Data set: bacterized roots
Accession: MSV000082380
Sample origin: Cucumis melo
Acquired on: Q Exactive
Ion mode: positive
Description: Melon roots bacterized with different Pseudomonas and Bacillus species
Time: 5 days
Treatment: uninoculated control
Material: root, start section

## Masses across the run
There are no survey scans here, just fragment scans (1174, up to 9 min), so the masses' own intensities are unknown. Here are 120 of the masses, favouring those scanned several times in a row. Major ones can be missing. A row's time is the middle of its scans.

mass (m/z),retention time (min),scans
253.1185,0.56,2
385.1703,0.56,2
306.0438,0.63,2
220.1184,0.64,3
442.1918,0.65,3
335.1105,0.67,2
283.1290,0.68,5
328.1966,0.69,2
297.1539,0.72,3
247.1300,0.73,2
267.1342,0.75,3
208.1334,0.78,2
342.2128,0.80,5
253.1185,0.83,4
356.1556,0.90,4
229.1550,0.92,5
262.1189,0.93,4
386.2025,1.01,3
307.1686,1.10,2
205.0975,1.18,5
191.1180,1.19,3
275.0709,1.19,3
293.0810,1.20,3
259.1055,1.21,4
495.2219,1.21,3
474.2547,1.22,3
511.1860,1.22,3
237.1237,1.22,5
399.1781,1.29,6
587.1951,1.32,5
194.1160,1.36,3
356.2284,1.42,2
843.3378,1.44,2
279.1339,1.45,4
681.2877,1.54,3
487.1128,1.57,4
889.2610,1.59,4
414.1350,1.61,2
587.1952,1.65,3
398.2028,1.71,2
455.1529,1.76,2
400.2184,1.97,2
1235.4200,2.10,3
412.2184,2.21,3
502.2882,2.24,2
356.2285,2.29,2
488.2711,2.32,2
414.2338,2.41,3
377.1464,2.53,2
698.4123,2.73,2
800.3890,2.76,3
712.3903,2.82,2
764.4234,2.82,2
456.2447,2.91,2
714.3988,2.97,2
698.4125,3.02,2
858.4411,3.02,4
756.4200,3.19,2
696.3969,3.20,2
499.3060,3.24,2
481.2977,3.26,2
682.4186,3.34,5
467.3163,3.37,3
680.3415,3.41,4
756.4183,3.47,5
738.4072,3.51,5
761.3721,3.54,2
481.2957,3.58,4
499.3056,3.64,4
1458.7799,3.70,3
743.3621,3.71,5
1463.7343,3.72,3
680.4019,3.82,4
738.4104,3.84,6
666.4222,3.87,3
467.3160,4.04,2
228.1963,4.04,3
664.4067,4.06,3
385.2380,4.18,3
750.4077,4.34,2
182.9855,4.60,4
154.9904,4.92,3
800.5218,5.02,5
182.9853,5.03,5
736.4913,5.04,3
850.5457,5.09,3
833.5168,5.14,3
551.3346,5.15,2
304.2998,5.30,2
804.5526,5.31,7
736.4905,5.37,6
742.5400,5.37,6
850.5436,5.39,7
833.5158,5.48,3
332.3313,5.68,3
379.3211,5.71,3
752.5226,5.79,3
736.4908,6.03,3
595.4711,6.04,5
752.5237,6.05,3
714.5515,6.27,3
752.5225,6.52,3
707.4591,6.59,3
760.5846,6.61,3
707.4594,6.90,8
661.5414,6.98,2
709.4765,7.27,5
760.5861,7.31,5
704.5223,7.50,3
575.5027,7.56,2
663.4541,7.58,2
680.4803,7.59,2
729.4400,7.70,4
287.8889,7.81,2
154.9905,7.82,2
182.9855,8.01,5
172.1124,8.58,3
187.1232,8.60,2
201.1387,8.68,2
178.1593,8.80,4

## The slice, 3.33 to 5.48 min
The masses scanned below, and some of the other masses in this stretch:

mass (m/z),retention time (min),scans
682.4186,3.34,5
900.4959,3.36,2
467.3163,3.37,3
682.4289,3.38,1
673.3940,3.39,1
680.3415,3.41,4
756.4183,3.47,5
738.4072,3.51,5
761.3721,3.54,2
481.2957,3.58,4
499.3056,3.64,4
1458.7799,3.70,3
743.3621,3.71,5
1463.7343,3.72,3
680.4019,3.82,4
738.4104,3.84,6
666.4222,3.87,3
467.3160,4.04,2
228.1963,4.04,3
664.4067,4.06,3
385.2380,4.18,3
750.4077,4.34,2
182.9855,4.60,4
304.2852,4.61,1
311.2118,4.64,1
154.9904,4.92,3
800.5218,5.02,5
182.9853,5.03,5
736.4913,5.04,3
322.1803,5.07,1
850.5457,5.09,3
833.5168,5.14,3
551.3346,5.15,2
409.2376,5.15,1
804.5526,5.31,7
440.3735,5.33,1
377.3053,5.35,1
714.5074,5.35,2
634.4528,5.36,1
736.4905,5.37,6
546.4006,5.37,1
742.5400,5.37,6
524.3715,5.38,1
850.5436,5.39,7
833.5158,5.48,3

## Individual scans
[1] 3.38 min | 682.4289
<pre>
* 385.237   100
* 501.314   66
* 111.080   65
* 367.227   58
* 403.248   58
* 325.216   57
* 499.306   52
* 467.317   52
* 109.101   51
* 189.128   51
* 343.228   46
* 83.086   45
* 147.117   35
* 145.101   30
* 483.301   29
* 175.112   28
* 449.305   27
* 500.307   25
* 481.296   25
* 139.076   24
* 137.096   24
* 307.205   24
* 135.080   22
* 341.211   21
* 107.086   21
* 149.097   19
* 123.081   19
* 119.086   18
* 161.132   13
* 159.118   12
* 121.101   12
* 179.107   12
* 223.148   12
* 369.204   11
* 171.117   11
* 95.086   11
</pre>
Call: Fragments with one fitting formula: 147.117 C11H15+, 145.101 C11H13+, 111.080 C7H11O+, 109.101 C8H13+, 83.086 C6H11+. No formula scored well. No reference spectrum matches.

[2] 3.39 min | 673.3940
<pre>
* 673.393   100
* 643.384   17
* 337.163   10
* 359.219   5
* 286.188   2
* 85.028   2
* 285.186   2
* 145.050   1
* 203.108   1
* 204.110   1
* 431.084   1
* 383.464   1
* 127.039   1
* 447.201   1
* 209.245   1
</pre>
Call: Precursor loses CH2O to 643.384. Likely formula C36H58O10 ([M+Na]+, ion C36H58NaO10+). Another ion of the same compound would help confirm this.

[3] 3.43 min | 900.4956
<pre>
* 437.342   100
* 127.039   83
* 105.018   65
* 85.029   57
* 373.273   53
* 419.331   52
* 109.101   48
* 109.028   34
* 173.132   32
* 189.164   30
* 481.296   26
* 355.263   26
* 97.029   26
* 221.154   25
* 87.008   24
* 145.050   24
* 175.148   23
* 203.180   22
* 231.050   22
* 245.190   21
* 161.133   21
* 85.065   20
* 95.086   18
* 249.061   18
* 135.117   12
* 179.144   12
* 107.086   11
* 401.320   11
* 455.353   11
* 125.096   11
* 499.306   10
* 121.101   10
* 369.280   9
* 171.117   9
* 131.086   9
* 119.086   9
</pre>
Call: Likely formula C45H70O17 ([M+NH4]+, ion C45H74NO17+).

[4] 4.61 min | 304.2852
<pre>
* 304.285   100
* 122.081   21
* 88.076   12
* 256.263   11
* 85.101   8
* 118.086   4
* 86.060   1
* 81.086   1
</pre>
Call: Assigned product ions: 122.081 C4H12NO3+, 88.076 C4H10NO+. Ion formula C17H38NO3+; adduct and structure open.

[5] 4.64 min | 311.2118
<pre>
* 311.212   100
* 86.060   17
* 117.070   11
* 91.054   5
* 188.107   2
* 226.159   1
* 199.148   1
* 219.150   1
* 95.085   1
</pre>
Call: Ion formula C20H27N2O+; adduct and structure open. Likely class: Benzene and substituted derivatives.

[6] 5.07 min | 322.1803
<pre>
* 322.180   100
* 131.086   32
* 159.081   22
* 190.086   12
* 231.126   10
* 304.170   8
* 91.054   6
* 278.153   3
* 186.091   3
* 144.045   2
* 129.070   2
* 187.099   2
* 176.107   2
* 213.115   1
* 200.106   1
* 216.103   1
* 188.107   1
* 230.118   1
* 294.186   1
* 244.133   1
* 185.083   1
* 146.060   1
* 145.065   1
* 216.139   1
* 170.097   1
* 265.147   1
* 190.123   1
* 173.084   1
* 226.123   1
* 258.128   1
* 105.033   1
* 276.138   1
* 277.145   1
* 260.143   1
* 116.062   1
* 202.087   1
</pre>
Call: Assigned product ions: 159.081 C11H11O+, 131.086 C10H11+. Likely formula C21H23NO2 ([M+H]+, ion C21H24NO2+).

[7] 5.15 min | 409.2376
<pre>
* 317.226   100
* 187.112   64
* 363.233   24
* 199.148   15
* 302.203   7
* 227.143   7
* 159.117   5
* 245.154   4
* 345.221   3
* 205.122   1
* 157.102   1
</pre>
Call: Assigned product ions: 363.233 C25H31O2+, 317.226 C24H29+, 199.148 C15H19+, 187.112 C13H15O+. Ion formula C26H33O4+; adduct and structure open. Likely class: Indanes.

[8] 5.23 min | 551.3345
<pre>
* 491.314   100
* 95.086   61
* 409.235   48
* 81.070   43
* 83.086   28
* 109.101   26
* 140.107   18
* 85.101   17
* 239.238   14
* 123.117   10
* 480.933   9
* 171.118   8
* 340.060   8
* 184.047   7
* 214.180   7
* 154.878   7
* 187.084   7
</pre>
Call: Peaks explained: 409.235 C24H34NaO4+, 95.086 C7H11+, 83.086 C6H11+, 81.070 C6H9+. Likely formula C32H48O6 ([M+Na]+, ion C32H48NaO6+).

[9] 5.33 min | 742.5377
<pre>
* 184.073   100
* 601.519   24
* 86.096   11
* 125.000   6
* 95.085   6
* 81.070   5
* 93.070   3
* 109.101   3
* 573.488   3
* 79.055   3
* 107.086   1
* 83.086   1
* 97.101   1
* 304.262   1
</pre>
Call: Ion formula C41H77NO8P+; adduct and structure open.

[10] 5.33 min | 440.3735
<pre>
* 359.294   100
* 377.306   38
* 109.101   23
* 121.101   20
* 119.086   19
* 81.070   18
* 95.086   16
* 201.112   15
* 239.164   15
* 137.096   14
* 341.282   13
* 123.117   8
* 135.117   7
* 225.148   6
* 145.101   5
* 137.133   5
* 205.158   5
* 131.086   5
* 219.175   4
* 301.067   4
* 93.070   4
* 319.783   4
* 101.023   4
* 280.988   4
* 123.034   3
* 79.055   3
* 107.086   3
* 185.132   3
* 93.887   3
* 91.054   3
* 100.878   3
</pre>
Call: Peaks explained: 377.306 C24H41O3+, 359.294 C24H39O2+, 121.101 C9H13+, 109.101 C8H13+. Precursor ion composition C26H50NO4+; no structure assigned.

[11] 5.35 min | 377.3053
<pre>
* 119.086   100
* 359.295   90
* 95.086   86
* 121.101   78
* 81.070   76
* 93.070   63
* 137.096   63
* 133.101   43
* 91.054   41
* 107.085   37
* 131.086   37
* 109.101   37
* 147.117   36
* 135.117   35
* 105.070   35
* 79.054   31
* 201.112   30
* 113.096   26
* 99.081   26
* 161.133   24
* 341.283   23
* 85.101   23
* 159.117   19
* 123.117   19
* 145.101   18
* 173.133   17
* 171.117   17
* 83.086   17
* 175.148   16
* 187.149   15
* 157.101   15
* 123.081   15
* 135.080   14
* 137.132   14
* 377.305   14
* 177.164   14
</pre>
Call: Ion formula C24H41O3+; adduct and structure open.

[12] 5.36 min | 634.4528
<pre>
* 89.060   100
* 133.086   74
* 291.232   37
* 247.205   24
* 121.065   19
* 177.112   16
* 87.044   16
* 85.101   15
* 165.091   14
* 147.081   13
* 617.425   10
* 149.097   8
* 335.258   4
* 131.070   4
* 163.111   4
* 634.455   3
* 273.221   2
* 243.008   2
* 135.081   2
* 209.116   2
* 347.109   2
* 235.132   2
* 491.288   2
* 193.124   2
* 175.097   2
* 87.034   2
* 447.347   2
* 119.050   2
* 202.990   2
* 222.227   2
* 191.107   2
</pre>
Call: [M+NH4]+, C33H60O10, CCCCCCCCCc1ccc(OCCOCCOCCOCCOCCOCCOCCOCCOCCO)cc1, Nonoxynol-9 [level 2]

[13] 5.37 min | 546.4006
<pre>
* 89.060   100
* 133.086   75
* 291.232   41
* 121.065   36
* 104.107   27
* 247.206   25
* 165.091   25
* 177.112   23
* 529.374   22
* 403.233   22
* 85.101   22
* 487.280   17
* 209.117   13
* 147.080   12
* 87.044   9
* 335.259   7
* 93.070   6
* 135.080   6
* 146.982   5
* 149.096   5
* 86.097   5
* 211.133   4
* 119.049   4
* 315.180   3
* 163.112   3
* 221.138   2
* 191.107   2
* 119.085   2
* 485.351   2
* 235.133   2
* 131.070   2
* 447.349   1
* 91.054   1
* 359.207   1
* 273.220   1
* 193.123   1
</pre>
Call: Ion formula C29H56NO8+; adduct and structure open.

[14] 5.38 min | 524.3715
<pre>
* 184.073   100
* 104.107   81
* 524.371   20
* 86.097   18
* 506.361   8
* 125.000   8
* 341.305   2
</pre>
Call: LPC 18:0, C26H54NO7P, [M+H]+; lysophosphatidylcholine by its class-specific fragments.

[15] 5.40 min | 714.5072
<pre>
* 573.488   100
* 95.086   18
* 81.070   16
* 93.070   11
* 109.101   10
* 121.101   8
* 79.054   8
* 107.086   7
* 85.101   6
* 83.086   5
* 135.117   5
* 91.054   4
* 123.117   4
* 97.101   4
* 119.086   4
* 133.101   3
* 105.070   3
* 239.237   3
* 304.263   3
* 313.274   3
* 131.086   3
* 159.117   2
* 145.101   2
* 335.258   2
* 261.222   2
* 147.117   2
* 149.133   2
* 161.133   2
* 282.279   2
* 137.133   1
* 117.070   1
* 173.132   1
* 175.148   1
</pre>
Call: Lipid: PE 34:3 (C39H72NO8P, [M+H]+).

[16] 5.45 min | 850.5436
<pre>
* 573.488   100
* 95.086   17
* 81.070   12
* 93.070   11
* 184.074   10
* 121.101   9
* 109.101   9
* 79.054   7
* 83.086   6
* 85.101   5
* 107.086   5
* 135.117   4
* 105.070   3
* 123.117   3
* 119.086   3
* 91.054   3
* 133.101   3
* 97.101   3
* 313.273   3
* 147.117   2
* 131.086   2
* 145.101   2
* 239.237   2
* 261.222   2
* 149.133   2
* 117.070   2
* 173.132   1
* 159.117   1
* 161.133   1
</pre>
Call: Assigned ions: 573.488 C37H65O4+, 95.086 C7H11+, 81.070 C6H9+. Fragments are those of a phosphatidylinositol. Mass fits PI 34:3, C43H77O13P, as [M+NH4]+.

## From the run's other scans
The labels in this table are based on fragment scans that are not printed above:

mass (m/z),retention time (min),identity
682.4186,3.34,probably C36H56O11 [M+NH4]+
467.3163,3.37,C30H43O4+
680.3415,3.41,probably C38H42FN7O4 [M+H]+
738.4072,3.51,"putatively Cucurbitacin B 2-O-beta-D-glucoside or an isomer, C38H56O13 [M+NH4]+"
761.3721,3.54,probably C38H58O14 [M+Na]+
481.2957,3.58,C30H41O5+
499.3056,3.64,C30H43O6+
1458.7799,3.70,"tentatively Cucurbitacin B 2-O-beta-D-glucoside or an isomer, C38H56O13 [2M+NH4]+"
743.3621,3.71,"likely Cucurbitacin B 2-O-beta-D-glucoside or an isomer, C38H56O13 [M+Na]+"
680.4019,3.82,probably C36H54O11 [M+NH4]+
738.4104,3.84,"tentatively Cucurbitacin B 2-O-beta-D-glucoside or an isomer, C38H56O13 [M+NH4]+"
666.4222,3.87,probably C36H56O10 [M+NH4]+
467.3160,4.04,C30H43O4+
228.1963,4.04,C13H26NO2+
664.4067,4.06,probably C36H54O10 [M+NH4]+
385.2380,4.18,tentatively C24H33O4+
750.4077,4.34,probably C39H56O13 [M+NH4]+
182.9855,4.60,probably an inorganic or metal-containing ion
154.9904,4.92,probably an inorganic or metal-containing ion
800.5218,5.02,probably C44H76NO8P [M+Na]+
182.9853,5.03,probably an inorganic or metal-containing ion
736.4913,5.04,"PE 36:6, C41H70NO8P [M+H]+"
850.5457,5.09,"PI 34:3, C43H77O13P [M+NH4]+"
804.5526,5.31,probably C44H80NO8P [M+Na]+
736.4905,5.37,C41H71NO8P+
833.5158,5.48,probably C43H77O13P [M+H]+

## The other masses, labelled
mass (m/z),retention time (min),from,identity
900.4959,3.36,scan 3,probably C45H70O17 [M+NH4]+
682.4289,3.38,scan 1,unknown
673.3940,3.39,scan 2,probably C36H58O10 [M+Na]+
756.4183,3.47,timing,probably [M+NH4]+ of the molecule that gives 761.3721 (C38H58O14)
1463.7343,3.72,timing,probably [2M+Na]+ of the molecule that gives 743.3621 (likely Cucurbitacin B 2-O-beta-D-glucoside or an isomer)
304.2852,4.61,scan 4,C17H38NO3+
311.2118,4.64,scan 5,C20H27N2O+
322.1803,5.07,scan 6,probably C21H23NO2 [M+H]+
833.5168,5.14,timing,probably [M+H]+ of the molecule that gives 850.5457 (PI 34:3)
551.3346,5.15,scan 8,probably C32H48O6 [M+Na]+
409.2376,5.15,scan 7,C26H33O4+
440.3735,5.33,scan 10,C26H50NO4+
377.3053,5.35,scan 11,C24H41O3+
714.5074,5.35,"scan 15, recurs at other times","PE 34:3, C39H72NO8P [M+H]+ (perhaps background, or a peak's tail)"
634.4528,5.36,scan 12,"putatively Nonoxynol-9, C33H60O10 [M+NH4]+, usually a lab contaminant"
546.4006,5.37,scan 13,C29H56NO8+
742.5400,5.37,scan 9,C41H77NO8P+
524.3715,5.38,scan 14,"LPC 18:0, C26H54NO7P [M+H]+"
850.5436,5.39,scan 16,"PI 34:3, C43H77O13P [M+NH4]+"

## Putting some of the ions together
- At 3.54 min, 2 masses probably come from one molecule, C38H58O14: 761.3721 [M+Na]+ and 756.4183 [M+NH4]+.
- At 3.71 min, 2 masses probably come from one molecule, likely Cucurbitacin B 2-O-beta-D-glucoside or an isomer (C38H56O13): 743.3621 [M+Na]+ and 1463.7343 [2M+Na]+.
- At 5.09 min, 2 masses probably come from one molecule, PI 34:3 (C43H77O13P): 850.5457 [M+NH4]+ and 833.5168 [M+H]+.